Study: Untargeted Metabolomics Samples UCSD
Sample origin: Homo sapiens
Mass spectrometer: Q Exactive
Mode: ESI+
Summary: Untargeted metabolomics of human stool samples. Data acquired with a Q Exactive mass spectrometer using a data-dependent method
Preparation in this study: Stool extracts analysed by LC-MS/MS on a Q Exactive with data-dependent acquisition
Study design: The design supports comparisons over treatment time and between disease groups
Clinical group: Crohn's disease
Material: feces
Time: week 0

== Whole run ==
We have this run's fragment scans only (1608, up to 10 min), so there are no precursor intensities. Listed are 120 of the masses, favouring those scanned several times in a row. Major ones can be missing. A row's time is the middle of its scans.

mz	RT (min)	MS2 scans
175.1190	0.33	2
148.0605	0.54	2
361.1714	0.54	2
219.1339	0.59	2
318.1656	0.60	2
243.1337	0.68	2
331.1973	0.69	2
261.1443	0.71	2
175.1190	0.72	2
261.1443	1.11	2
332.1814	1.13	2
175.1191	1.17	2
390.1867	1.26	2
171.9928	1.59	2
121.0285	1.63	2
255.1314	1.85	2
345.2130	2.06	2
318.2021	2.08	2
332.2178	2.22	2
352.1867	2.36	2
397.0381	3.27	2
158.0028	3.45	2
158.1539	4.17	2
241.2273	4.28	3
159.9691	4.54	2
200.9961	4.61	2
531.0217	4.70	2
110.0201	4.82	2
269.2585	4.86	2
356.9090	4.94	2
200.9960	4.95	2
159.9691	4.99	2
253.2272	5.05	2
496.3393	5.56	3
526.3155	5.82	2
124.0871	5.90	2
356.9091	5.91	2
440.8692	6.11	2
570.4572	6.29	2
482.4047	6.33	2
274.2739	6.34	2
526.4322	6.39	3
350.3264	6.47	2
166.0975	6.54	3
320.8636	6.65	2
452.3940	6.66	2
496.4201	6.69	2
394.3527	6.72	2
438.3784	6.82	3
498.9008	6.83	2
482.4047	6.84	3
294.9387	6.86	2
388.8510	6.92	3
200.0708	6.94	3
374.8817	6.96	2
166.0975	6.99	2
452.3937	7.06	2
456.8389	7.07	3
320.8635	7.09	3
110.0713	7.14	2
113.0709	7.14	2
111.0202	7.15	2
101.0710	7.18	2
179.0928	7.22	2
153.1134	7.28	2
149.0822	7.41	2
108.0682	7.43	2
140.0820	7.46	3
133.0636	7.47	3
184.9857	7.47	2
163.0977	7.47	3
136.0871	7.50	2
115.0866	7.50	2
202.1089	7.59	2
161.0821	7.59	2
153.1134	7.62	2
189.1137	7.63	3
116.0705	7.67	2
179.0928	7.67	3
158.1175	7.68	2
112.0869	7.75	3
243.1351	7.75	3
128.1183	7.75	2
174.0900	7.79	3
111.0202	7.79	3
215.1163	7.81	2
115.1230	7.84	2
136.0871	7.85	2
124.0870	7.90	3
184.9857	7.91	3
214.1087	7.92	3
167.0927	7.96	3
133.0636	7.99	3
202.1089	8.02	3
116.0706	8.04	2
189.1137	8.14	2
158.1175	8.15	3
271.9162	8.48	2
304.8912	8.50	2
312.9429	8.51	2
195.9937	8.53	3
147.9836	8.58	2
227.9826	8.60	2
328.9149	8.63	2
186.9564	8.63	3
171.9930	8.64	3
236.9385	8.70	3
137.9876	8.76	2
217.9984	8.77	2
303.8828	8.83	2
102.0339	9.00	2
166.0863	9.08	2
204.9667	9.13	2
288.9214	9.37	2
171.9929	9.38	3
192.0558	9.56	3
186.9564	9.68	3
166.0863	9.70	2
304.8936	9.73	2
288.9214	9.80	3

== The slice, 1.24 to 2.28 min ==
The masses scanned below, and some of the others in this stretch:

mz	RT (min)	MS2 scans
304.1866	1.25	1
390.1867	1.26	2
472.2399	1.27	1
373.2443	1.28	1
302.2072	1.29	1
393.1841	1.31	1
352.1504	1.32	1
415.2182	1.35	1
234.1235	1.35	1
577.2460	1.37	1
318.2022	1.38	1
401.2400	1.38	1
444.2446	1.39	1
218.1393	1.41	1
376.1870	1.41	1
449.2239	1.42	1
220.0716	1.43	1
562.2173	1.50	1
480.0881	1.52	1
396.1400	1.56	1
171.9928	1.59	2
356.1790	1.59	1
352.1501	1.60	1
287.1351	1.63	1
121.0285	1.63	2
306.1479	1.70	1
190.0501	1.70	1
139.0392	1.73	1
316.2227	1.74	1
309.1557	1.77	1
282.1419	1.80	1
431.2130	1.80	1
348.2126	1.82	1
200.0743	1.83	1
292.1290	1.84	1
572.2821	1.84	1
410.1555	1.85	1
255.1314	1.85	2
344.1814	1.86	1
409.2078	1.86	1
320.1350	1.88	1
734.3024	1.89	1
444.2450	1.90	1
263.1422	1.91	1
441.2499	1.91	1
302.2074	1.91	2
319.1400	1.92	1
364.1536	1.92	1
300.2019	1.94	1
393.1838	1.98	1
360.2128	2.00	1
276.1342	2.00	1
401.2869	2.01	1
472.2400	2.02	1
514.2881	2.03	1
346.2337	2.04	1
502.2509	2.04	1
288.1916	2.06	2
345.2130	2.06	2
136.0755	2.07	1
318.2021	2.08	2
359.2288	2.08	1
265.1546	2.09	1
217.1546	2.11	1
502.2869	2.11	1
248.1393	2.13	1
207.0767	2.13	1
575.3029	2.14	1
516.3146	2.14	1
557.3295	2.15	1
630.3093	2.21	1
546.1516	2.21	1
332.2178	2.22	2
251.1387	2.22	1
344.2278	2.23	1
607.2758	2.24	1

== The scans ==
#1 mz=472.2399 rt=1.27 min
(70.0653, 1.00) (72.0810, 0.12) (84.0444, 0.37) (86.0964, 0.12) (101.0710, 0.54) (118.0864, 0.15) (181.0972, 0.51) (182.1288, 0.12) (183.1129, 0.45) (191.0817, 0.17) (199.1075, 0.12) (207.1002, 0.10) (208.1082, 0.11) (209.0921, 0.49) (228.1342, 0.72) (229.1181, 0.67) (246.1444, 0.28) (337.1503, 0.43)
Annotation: C20H34N5O8+; most likely C20H33N5O8 as [M+H]+. No structure assigned. Confidence 0.99.
Peak formulas, by exact mass: 70.0653 C4H8N+; 72.0810 C4H10N+; 84.0444 C4H6NO+; 86.0964 C5H12N+; 101.0710 C4H9N2O+; 118.0864 C5H12NO2+; 181.0972 C9H13N2O2+; 182.1288 C9H16N3O+; 183.1129 C9H15N2O2+; 191.0817 C10H11N2O2+; 199.1075 C9H15N2O3+; 207.1002 C10H13N3O2+•; 208.1082 C10H14N3O2+; 209.0921 C10H13N2O3+; 228.1342 C10H18N3O3+; 229.1181 C10H17N2O4+; 246.1444 C10H20N3O4+; 337.1503 C15H21N4O5+
Ranked candidates for C20H33N5O8 [M+H]+: CC(C)C(NC(=O)C(CCC(N)=O)NC(=O)C1CCCN1C(=O)C(N)CCC(=O)O)C(=O)O (in silico) (17%); not listed (83%)

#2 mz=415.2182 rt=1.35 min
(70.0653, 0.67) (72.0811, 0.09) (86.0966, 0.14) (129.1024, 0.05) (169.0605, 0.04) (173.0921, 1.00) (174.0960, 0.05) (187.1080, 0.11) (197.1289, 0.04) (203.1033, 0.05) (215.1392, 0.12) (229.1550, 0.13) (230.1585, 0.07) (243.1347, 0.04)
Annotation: C18H31N4O7+; most likely C18H30N4O7 as [M+H]+. No structure assigned. Confidence 0.98.
Peak formulas, by exact mass: 70.0653 C4H8N+; 72.0811 C4H10N+; 86.0966 C5H12N+; 129.1024 C6H13N2O+; 169.0605 C7H9N2O3+; 173.0921 C7H13N2O3+; 187.1080 C8H15N2O3+; 197.1289 C10H17N2O2+; 203.1033 C8H15N2O4+; 215.1392 C10H19N2O3+; 229.1550 C11H21N2O3+; 243.1347 C11H19N2O4+

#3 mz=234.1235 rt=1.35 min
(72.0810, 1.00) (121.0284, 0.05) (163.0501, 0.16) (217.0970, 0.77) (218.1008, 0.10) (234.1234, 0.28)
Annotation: Composition C12H16N3O2+; not identified further. Confidence 0.97.
Peak formulas, by exact mass: 72.0810 C4H10N+; 121.0284 C7H5O2+; 163.0501 C8H7N2O2+; 217.0970 C12H13N2O2+; 234.1234 precursor

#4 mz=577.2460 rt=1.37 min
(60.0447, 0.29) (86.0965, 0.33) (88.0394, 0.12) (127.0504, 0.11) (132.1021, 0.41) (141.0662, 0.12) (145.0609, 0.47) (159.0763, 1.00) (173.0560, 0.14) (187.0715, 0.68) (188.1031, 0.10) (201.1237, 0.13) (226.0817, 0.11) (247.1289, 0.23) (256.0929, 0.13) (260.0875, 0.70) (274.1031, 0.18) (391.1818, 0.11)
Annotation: C22H37N6O12+; most likely C22H36N6O12 as [M+H]+. No structure assigned. Confidence 0.99.
Peak formulas, by exact mass: 60.0447 C2H6NO+; 86.0965 C5H12N+; 88.0394 C3H6NO2+; 127.0504 C5H7N2O2+; 132.1021 C6H14NO2+; 141.0662 C6H9N2O2+; 145.0609 C5H9N2O3+; 159.0763 C6H11N2O3+; 173.0560 C6H9N2O4+; 187.0715 C7H11N2O4+; 188.1031 C7H14N3O3+; 201.1237 C9H17N2O3+; 226.0817 C9H12N3O4+; 247.1289 C10H19N2O5+; 256.0929 C10H14N3O5+; 260.0875 C9H14N3O6+; 274.1031 C10H16N3O6+

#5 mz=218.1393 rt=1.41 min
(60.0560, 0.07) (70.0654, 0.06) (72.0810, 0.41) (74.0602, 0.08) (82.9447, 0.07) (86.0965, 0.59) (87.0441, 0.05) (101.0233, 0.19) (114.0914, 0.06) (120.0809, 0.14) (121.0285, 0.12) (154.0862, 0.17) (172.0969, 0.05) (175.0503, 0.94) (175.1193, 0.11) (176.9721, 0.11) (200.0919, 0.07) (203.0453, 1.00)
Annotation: Tentative composition C10H20NO4+. This scan alone may not settle the call. Much of the strong signal is not assigned to this ion.

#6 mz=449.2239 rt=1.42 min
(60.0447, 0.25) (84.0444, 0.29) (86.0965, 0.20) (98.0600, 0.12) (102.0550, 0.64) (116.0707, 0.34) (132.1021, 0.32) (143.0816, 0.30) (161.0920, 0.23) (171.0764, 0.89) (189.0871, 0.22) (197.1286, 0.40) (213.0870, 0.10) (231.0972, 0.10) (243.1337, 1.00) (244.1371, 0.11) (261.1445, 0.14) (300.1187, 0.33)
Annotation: C18H33N4O9+; most likely C18H32N4O9 as [M+H]+. No structure assigned. Confidence 0.95.
Peak formulas, by exact mass: 60.0447 C2H6NO+; 84.0444 C4H6NO+; 86.0965 C5H12N+; 98.0600 C5H8NO+; 102.0550 C4H8NO2+; 116.0707 C5H10NO2+; 132.1021 C6H14NO2+; 143.0816 C6H11N2O2+; 161.0920 C6H13N2O3+; 171.0764 C7H11N2O3+; 189.0871 C7H13N2O4+; 197.1286 C10H17N2O2+; 213.0870 C9H13N2O4+; 231.0972 C9H15N2O5+; 243.1337 C11H19N2O4+; 261.1445 C11H21N2O5+; 300.1187 C12H18N3O6+
Ranked candidates for C18H32N4O9 [M+H]+: CC(C)CC(NC(=O)C(CCC(=O)O)NC(=O)C(NC(=O)C(N)CO)C(C)O)C(=O)O (in silico) (12%); CCC(C)C(NC(=O)C(CCC(=O)O)NC(=O)C(NC(=O)C(N)CO)C(C)O)C(=O)O (in silico) (3%); not listed (85%)

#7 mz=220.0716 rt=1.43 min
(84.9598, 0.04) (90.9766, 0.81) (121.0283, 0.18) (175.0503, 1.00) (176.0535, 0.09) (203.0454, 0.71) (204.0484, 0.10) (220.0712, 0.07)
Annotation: C10H10N3O3+; most likely C10H9N3O3 as [M+H]+. No structure assigned. Confidence 0.89.
Peak formulas, by exact mass: 121.0283 C7H5O2+; 175.0503 C9H7N2O2+; 203.0454 C10H7N2O3+; 220.0712 precursor

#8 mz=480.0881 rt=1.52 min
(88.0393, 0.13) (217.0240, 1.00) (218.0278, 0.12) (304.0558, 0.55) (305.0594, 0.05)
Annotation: Precursor loses C6H8O6 to 304.0558. By mass alone: 88.0393 C3H6NO2+.

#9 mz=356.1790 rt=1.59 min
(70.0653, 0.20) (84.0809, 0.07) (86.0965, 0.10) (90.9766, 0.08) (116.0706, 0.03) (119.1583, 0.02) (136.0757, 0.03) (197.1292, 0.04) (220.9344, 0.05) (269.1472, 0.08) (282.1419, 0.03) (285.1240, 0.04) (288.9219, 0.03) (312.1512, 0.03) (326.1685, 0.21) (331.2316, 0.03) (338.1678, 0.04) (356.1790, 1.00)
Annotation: C14H27N3NaO6+; most likely C14H27N3O6 as [M+Na]+. No structure assigned. Confidence 0.94.
Peak formulas, by exact mass: 70.0653 C4H8N+; 84.0809 C5H10N+; 86.0965 C5H12N+; 116.0706 C5H10NO2+; 136.0757 C8H10NO+; 269.1472 C11H22N2NaO4+; 282.1419 C11H21N3NaO4+; 326.1685 C13H25N3NaO5+; 338.1678 C14H25N3NaO5+; 356.1790 precursor

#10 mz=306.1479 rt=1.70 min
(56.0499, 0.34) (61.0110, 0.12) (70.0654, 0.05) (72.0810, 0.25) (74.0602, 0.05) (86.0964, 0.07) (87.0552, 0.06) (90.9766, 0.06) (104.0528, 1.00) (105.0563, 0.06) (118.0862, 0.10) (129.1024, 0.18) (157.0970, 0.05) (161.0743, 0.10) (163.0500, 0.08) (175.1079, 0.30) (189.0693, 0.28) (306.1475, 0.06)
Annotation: Likely Met-Gly-Val, CSCCC(N)C(=O)NCC(=O)NC(C(=O)O)C(C)C or a close isomer (C12H23N3O4S, [M+H]+). Confidence 0.73.
Peak formulas, by exact mass: 56.0499 C3H6N+; 61.0110 C2H5S+; 70.0654 C4H8N+; 72.0810 C4H10N+; 74.0602 C3H8NO+; 86.0964 C5H12N+; 87.0552 C3H7N2O+; 104.0528 C4H10NS+; 118.0862 C5H12NO2+; 129.1024 C6H13N2O+; 157.0970 C7H13N2O2+; 161.0743 C6H13N2OS+; 163.0500 C8H7N2O2+; 175.1079 C7H15N2O3+; 189.0693 C7H13N2O2S+; 306.1475 precursor

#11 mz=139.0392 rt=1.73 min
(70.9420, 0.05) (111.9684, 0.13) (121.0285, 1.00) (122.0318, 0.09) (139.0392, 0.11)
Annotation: [M+H]+ of C7H6O3, probably Salicylic acid, O=C(O)c1ccccc1O. Confidence 0.71.
Peak formulas, by exact mass: 121.0285 C7H5O2+; 139.0392 precursor
Ranked candidates for C7H6O3 [M+H]+: Salicylic acid, O=C(O)c1ccccc1O (71%); O=C(O)C1=CC(=CO)C=C1 (11%); 2-cyclopenta-2,4-dien-1-ylidene-2-hydroxyacetic acid, O=C(O)C(O)=C1C=CC=C1 (4%); not listed (14%)

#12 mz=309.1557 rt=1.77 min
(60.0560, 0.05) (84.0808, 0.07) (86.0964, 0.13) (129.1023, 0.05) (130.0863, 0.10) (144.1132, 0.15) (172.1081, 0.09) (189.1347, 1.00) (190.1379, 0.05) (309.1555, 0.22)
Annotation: Tentative composition C14H21N4O4+. Confidence 0.55.
Peak formulas, by exact mass: 84.0808 C5H10N+; 86.0964 C5H12N+; 129.1023 C6H13N2O+; 130.0863 C6H12NO2+; 144.1132 C6H14N3O+; 172.1081 C7H14N3O2+; 189.1347 C7H17N4O2+; 309.1555 precursor

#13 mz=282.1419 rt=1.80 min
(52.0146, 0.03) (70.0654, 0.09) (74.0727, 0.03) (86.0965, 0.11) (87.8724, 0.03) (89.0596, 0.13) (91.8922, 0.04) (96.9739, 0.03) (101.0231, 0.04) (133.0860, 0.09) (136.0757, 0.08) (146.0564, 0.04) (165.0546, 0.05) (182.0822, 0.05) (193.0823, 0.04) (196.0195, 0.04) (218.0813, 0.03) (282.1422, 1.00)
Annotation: C11H21N3NaO4+; most likely C11H21N3O4 as [M+Na]+. No structure assigned. Another ion of the same compound would help confirm this. Confidence 0.92.
Peak formulas, by exact mass: 70.0654 C4H8N+; 86.0965 C5H12N+; 89.0596 C4H9O2+; 101.0231 C4H5O3+; 133.0860 C6H13O3+; 136.0757 C8H10NO+; 146.0564 C4H8N3O3+; 165.0546 C9H9O3+; 182.0822 C9H12NO3+; 282.1422 precursor

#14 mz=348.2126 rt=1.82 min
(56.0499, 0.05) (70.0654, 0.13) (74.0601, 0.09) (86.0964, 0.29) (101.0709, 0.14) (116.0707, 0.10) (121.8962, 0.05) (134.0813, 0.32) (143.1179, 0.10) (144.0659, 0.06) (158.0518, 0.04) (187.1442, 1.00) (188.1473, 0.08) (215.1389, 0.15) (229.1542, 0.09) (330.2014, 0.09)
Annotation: C15H30N3O6+; most likely C15H29N3O6 as [M+H]+. No structure assigned. Confidence 1.00.
Peak formulas, by exact mass: 56.0499 C3H6N+; 70.0654 C4H8N+; 74.0601 C3H8NO+; 86.0964 C5H12N+; 101.0709 C4H9N2O+; 116.0707 C5H10NO2+; 134.0813 C5H12NO3+; 143.1179 C7H15N2O+; 144.0659 C6H10NO3+; 187.1442 C9H19N2O2+; 215.1389 C10H19N2O3+; 229.1542 C11H21N2O3+; 330.2014 C15H28N3O5+

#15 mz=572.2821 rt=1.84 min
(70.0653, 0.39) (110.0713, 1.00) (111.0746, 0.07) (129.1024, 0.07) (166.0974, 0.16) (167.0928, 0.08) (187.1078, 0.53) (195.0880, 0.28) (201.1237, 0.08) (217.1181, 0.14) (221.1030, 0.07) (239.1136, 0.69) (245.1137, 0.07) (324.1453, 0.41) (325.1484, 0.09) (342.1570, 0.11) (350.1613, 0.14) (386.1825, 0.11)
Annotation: C27H38N7O7+; most likely C27H37N7O7 as [M+H]+. No structure assigned. Confidence 0.97. Class: Polypeptides.
Peak formulas, by exact mass: 70.0653 C4H8N+; 110.0713 C5H8N3+; 129.1024 C6H13N2O+; 166.0974 C8H12N3O+; 167.0928 C7H11N4O+; 187.1078 C8H15N2O3+; 195.0880 C8H11N4O2+; 201.1237 C9H17N2O3+; 217.1181 C9H17N2O4+; 342.1570 C17H20N5O3+; 350.1613 C19H20N5O2+; 386.1825 C19H24N5O4+
Ranked candidates for C27H37N7O7 [M+H]+: CC(NC(=O)C1CCCN1C(=O)C(Cc1ccccc1)NC(=O)C(NC(=O)C(N)Cc1cnc[nH]1)C(C)O)C(=O)O (in silico) (21%); not listed (79%)

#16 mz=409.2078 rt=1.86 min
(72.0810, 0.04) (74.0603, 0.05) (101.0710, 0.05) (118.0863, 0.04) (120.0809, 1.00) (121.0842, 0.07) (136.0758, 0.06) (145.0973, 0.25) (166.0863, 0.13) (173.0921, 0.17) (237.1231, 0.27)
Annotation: C19H29N4O6+; most likely C19H28N4O6 as [M+H]+. No structure assigned. Confidence 0.99. Class: Polypeptides.
Peak formulas, by exact mass: 72.0810 C4H10N+; 74.0603 C3H8NO+; 101.0710 C4H9N2O+; 118.0863 C5H12NO2+; 120.0809 C8H10N+; 136.0758 C8H10NO+; 145.0973 C6H13N2O2+; 166.0863 C9H12NO2+; 173.0921 C7H13N2O3+; 237.1231 C12H17N2O3+

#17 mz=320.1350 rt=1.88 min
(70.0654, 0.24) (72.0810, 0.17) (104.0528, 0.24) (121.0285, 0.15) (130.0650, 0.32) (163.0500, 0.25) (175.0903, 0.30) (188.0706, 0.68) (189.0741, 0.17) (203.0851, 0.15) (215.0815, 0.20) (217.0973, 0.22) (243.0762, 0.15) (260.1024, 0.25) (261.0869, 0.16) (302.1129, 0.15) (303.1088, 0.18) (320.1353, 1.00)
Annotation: C14H18N5O4+; most likely C14H17N5O4 as [M+H]+. No structure assigned. Confidence 0.76.
Peak formulas, by exact mass: 70.0654 C4H8N+; 72.0810 C4H10N+; 121.0285 C7H5O2+; 130.0650 C9H8N+; 163.0500 C8H7N2O2+; 188.0706 C11H10NO2+; 215.0815 C12H11N2O2+; 217.0973 C12H13N2O2+; 243.0762 C13H11N2O3+; 260.1024 C13H14N3O3+; 261.0869 C13H13N2O4+; 303.1088 C14H15N4O4+; 320.1353 precursor

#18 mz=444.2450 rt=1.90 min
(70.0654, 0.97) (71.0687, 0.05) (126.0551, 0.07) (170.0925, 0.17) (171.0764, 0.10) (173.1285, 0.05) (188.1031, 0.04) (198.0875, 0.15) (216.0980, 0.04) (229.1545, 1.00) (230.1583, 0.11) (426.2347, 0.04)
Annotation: C19H34N5O7+; most likely C19H33N5O7 as [M+H]+. No structure assigned. Confidence 0.97.
Peak formulas, by exact mass: 70.0654 C4H8N+; 126.0551 C6H8NO2+; 170.0925 C7H12N3O2+; 171.0764 C7H11N2O3+; 173.1285 C8H17N2O2+; 188.1031 C7H14N3O3+; 198.0875 C8H12N3O3+; 216.0980 C8H14N3O4+; 229.1545 C11H21N2O3+; 426.2347 C19H32N5O6+

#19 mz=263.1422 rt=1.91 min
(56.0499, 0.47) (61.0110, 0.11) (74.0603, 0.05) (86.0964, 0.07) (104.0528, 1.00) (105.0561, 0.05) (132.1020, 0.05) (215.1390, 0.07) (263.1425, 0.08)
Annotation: C11H23N2O3S+; most likely C11H22N2O3S as [M+H]+. No structure assigned. Confidence 1.00.
Peak formulas, by exact mass: 56.0499 C3H6N+; 61.0110 C2H5S+; 74.0603 C3H8NO+; 86.0964 C5H12N+; 104.0528 C4H10NS+; 132.1020 C6H14NO2+; 215.1390 C10H19N2O3+; 263.1425 precursor
Ranked candidates for C11H22N2O3S [M+H]+: methionylisoleucine, CCC(C)C(NC(=O)C(N)CCSC)C(=O)O (42%); Met-Leu, CSCCC(N)C(=O)NC(CC(C)C)C(=O)O (17%); not listed (41%)

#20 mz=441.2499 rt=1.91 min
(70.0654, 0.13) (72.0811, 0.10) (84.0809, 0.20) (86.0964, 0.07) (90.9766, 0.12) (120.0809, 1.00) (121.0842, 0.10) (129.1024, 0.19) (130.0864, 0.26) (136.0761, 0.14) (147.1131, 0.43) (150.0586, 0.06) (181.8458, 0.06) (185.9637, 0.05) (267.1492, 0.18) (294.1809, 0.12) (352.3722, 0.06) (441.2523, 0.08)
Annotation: Likely phenylalanylphenylalanyllysine, NCCCCC(NC(=O)C(Cc1ccccc1)NC(=O)C(N)Cc1ccccc1)C(=O)O or a close isomer (C24H32N4O4, [M+H]+). Confidence 0.75. Class: Polypeptides.
Peak formulas, by exact mass: 70.0654 C4H8N+; 72.0811 C4H10N+; 84.0809 C5H10N+; 86.0964 C5H12N+; 120.0809 C8H10N+; 129.1024 C6H13N2O+; 130.0864 C6H12NO2+; 136.0761 C8H10NO+; 147.1131 C6H15N2O2+; 267.1492 C17H19N2O+; 294.1809 C15H24N3O3+; 441.2523 precursor

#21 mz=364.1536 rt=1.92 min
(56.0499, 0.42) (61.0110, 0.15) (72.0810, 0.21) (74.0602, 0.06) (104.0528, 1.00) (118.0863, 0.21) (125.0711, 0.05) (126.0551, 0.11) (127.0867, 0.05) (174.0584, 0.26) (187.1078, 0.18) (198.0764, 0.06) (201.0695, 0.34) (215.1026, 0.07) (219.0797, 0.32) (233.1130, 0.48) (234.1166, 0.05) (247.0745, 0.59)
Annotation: C14H26N3O6S+; most likely C14H25N3O6S as [M+H]+. No structure assigned. Confidence 0.99.
Peak formulas, by exact mass: 56.0499 C3H6N+; 61.0110 C2H5S+; 72.0810 C4H10N+; 74.0602 C3H8NO+; 104.0528 C4H10NS+; 118.0863 C5H12NO2+; 125.0711 C6H9N2O+; 126.0551 C6H8NO2+; 127.0867 C6H11N2O+; 174.0584 C7H12NO2S+; 187.1078 C8H15N2O3+; 198.0764 C9H12NO4+; 201.0695 C8H13N2O2S+; 215.1026 C9H15N2O4+; 219.0797 C8H15N2O3S+; 233.1130 C9H17N2O5+; 247.0745 C9H15N2O4S+
Ranked candidates for C14H25N3O6S [M+H]+: Met-Asp-Val, CSCCC(N)C(=O)NC(CC(=O)O)C(=O)NC(C(=O)O)C(C)C (49%); not listed (51%)

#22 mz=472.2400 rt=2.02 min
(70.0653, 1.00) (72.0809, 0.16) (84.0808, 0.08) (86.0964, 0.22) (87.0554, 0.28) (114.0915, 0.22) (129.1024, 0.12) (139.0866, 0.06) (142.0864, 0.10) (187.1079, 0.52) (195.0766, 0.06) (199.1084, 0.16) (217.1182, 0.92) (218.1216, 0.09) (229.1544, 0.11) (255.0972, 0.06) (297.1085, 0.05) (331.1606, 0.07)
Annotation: C20H34N5O8+; most likely C20H33N5O8 as [M+H]+. No structure assigned. Confidence 0.74.
Peak formulas, by exact mass: 70.0653 C4H8N+; 72.0809 C4H10N+; 84.0808 C5H10N+; 86.0964 C5H12N+; 87.0554 C3H7N2O+; 114.0915 C6H12NO+; 129.1024 C6H13N2O+; 139.0866 C7H11N2O+; 142.0864 C7H12NO2+; 187.1079 C8H15N2O3+; 195.0766 C9H11N2O3+; 199.1084 C9H15N2O3+; 217.1182 C9H17N2O4+; 229.1544 C11H21N2O3+; 255.0972 C11H15N2O5+; 297.1085 C13H17N2O6+; 331.1606 C13H23N4O6+
Ranked candidates for C20H33N5O8 [M+H]+: CC(=O)NC(C(=O)NC(CC(N)=O)C(=O)N1CCCC1C(=O)NC(C(=O)O)C(C)O)C(C)C (in silico) (13%); not listed (87%)

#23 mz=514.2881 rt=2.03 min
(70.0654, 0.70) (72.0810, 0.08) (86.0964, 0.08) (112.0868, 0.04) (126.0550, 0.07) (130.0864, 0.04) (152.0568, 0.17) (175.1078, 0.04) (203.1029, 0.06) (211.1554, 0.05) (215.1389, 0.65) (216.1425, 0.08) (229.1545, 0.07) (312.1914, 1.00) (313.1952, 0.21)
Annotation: C23H40N5O8+; most likely C23H39N5O8 as [M+H]+. No structure assigned. Confidence 0.95.
Peak formulas, by exact mass: 70.0654 C4H8N+; 72.0810 C4H10N+; 86.0964 C5H12N+; 112.0868 C5H10N3+; 126.0550 C6H8NO2+; 130.0864 C6H12NO2+; 152.0568 C5H6N5O+; 175.1078 C7H15N2O3+; 203.1029 C8H15N2O4+; 211.1554 C10H19N4O+; 215.1389 C10H19N2O3+; 229.1545 C11H21N2O3+; 312.1914 C15H26N3O4+
Ranked candidates for C23H39N5O8 [M+H]+: CC(C)C(NC(=O)C1CCCN1C(=O)C1CCCN1C(=O)C(NC(=O)C(N)C(C)O)C(C)O)C(=O)O (in silico) (22%); not listed (78%)

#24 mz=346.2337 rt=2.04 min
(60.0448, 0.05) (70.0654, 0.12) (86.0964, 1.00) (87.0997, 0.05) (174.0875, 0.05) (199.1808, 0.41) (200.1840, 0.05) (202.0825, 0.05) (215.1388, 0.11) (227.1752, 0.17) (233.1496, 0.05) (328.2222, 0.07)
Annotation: C16H32N3O5+; most likely C16H31N3O5 as [M+H]+. No structure assigned. Confidence 0.96. Class: Polypeptides.
Peak formulas, by exact mass: 60.0448 C2H6NO+; 70.0654 C4H8N+; 86.0964 C5H12N+; 174.0875 C6H12N3O3+; 199.1808 C11H23N2O+; 202.0825 C7H12N3O4+; 215.1388 C10H19N2O3+; 227.1752 C12H23N2O2+; 233.1496 C10H21N2O4+; 328.2222 C16H30N3O4+

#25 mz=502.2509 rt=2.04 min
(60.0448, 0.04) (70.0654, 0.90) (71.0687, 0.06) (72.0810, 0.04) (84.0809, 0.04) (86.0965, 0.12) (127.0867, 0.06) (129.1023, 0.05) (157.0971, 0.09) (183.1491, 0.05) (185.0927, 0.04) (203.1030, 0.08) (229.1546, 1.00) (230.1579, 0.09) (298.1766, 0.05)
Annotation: C21H36N5O9+; most likely C21H35N5O9 as [M+H]+. No structure assigned. Confidence 0.93.
Peak formulas, by exact mass: 60.0448 C2H6NO+; 70.0654 C4H8N+; 72.0810 C4H10N+; 84.0809 C5H10N+; 86.0965 C5H12N+; 127.0867 C6H11N2O+; 129.1023 C6H13N2O+; 157.0971 C7H13N2O2+; 183.1491 C10H19N2O+; 185.0927 C8H13N2O3+; 203.1030 C8H15N2O4+; 229.1546 C11H21N2O3+; 298.1766 C14H24N3O4+

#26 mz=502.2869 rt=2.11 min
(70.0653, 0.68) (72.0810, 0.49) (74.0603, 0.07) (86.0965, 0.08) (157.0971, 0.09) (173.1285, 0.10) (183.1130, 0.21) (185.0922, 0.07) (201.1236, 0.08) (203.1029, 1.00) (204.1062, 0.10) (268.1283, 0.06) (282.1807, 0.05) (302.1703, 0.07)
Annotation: C22H40N5O8+; most likely C22H39N5O8 as [M+H]+. No structure assigned. Confidence 0.98.
Peak formulas, by exact mass: 70.0653 C4H8N+; 72.0810 C4H10N+; 74.0603 C3H8NO+; 86.0965 C5H12N+; 157.0971 C7H13N2O2+; 173.1285 C8H17N2O2+; 183.1130 C9H15N2O2+; 185.0922 C8H13N2O3+; 201.1236 C9H17N2O3+; 203.1029 C8H15N2O4+; 268.1283 C12H18N3O4+; 282.1807 C14H24N3O3+; 302.1703 C13H24N3O5+

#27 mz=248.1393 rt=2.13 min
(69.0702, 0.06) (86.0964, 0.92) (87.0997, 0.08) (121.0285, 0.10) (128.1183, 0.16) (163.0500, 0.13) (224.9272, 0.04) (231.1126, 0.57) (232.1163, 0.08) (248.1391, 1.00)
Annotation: C13H18N3O2+; most likely C13H17N3O2 as [M+H]+. No structure assigned. Confidence 0.99.
Peak formulas, by exact mass: 69.0702 C5H9+; 86.0964 C5H12N+; 121.0285 C7H5O2+; 128.1183 C6H14N3+; 163.0500 C8H7N2O2+; 231.1126 C13H15N2O2+; 248.1391 precursor

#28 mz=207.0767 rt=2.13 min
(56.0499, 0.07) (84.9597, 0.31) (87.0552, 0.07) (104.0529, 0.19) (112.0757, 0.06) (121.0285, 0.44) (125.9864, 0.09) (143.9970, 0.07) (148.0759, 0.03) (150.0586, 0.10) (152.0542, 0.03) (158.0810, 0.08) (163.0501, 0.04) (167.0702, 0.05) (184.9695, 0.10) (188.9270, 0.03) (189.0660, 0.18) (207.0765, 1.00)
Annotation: Precursor loses H2O to 189.0660. By mass alone: 112.0757 C6H10NO+, 87.0552 C3H7N2O+, 56.0499 C3H6N+.

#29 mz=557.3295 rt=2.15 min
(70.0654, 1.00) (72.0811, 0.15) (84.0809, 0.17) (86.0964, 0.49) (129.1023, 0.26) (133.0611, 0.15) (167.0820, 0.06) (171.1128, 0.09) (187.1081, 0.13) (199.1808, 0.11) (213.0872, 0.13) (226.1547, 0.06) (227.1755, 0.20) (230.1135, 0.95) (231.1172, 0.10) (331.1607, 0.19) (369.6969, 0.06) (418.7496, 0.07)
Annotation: C25H45N6O8+; most likely C25H44N6O8 as [M+H]+. No structure assigned. Confidence 0.98.
Peak formulas, by exact mass: 70.0654 C4H8N+; 72.0811 C4H10N+; 84.0809 C5H10N+; 86.0964 C5H12N+; 129.1023 C6H13N2O+; 133.0611 C4H9N2O3+; 167.0820 C8H11N2O2+; 171.1128 C8H15N2O2+; 187.1081 C8H15N2O3+; 199.1808 C11H23N2O+; 213.0872 C9H13N2O4+; 226.1547 C11H20N3O2+; 227.1755 C12H23N2O2+; 230.1135 C9H16N3O4+; 331.1607 C13H23N4O6+

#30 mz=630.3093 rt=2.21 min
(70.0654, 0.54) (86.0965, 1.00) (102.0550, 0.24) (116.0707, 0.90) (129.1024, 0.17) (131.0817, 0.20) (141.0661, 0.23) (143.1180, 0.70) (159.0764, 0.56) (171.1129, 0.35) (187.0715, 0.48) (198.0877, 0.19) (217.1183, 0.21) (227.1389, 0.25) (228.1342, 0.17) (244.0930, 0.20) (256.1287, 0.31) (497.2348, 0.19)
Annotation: C26H44N7O11+; most likely C26H43N7O11 as [M+H]+. No structure assigned. Confidence 0.96. Class: Polypeptides.
Peak formulas, by exact mass: 70.0654 C4H8N+; 86.0965 C5H12N+; 102.0550 C4H8NO2+; 116.0707 C5H10NO2+; 129.1024 C6H13N2O+; 131.0817 C5H11N2O2+; 141.0661 C6H9N2O2+; 143.1180 C7H15N2O+; 159.0764 C6H11N2O3+; 171.1129 C8H15N2O2+; 187.0715 C7H11N2O4+; 198.0877 C8H12N3O3+; 217.1183 C9H17N2O4+; 227.1389 C11H19N2O3+; 228.1342 C10H18N3O3+; 244.0930 C9H14N3O5+; 256.1287 C11H18N3O4+; 497.2348 C21H33N6O8+

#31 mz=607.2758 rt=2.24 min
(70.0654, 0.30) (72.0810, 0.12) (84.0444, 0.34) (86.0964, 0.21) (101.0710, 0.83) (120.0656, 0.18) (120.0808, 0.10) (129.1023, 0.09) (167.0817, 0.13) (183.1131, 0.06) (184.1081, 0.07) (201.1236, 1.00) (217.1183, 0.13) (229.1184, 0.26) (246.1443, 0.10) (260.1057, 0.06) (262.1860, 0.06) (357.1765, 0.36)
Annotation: C24H43N6O10S+; most likely C24H42N6O10S as [M+H]+. No structure assigned. Confidence 0.96.
Peak formulas, by exact mass: 70.0654 C4H8N+; 72.0810 C4H10N+; 84.0444 C4H6NO+; 86.0964 C5H12N+; 101.0710 C4H9N2O+; 120.0656 C4H10NO3+; 120.0808 C8H10N+; 129.1023 C6H13N2O+; 167.0817 C8H11N2O2+; 183.1131 C9H15N2O2+; 184.1081 C8H14N3O2+; 201.1236 C9H17N2O3+; 217.1183 C9H17N2O4+; 229.1184 C10H17N2O4+; 246.1443 C10H20N3O4+

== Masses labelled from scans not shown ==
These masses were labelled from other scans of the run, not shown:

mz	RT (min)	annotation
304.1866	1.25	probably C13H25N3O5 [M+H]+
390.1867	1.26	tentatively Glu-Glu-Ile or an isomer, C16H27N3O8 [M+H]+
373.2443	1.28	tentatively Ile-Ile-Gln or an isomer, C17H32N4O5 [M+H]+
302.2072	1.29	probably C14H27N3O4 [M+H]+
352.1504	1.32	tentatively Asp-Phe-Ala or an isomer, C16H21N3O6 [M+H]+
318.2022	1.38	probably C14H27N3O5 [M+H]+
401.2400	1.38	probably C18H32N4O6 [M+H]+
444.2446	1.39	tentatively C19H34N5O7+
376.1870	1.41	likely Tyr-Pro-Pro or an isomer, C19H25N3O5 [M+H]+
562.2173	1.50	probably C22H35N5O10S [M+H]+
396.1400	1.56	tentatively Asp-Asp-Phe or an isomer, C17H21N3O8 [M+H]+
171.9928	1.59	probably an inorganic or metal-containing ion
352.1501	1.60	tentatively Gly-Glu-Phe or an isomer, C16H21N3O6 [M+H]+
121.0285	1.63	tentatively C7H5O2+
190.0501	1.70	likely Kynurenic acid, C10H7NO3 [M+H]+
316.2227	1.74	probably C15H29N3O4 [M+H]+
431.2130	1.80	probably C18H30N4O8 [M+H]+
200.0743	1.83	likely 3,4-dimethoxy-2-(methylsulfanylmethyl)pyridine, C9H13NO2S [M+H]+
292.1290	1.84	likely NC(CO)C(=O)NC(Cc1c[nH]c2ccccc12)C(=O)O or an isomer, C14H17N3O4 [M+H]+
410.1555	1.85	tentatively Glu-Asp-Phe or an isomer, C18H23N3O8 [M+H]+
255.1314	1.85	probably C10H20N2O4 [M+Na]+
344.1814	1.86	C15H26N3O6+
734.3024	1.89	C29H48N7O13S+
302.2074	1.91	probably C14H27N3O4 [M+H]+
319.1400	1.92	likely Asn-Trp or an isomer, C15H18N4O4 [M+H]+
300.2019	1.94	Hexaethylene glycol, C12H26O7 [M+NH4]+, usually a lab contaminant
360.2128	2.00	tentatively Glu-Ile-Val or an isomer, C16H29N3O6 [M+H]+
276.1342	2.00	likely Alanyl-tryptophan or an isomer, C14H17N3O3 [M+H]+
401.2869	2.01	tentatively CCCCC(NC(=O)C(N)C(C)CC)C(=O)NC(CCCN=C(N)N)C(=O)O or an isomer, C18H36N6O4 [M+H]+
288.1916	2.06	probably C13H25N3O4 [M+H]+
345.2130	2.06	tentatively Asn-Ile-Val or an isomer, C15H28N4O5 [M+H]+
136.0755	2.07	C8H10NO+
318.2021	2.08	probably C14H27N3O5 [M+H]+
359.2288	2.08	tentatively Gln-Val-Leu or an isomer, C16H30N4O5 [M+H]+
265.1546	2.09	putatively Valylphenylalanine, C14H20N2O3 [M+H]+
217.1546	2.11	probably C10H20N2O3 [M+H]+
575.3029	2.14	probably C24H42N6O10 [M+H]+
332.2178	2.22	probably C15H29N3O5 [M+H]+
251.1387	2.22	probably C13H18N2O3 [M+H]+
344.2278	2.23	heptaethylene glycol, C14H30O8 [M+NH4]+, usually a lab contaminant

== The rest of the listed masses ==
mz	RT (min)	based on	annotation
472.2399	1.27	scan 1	probably C20H33N5O8 [M+H]+
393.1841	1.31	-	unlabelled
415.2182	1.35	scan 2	probably C18H30N4O7 [M+H]+
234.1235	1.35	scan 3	C12H16N3O2+
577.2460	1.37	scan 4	probably C22H36N6O12 [M+H]+
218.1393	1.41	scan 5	tentatively C10H20NO4+ (the spectrum may be mixed)
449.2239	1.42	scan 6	probably C18H32N4O9 [M+H]+
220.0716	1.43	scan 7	probably C10H9N3O3 [M+H]+
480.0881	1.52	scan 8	unlabelled
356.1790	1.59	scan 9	probably C14H27N3O6 [M+Na]+
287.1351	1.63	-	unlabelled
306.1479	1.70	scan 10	likely Met-Gly-Val or an isomer, C12H23N3O4S [M+H]+
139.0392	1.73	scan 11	likely Salicylic acid, C7H6O3 [M+H]+
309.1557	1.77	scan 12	tentatively C14H21N4O4+
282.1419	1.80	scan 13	probably C11H21N3O4 [M+Na]+
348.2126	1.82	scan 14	probably C15H29N3O6 [M+H]+
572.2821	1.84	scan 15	probably C27H37N7O7 [M+H]+
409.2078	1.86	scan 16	probably C19H28N4O6 [M+H]+
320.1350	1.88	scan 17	probably C14H17N5O4 [M+H]+
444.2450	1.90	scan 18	probably C19H33N5O7 [M+H]+
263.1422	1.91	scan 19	probably C11H22N2O3S [M+H]+
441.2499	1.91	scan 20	likely phenylalanylphenylalanyllysine or an isomer, C24H32N4O4 [M+H]+
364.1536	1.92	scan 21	probably C14H25N3O6S [M+H]+
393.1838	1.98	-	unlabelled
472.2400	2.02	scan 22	probably C20H33N5O8 [M+H]+
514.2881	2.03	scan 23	probably C23H39N5O8 [M+H]+
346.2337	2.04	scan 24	probably C16H31N3O5 [M+H]+
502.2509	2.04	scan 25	probably C21H35N5O9 [M+H]+
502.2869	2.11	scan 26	probably C22H39N5O8 [M+H]+
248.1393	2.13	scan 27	probably C13H17N3O2 [M+H]+
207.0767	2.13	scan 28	unlabelled
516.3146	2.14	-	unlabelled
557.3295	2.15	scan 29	probably C25H44N6O8 [M+H]+
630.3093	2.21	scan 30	probably C26H43N7O11 [M+H]+
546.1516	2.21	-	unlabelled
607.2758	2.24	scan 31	probably C24H42N6O10S [M+H]+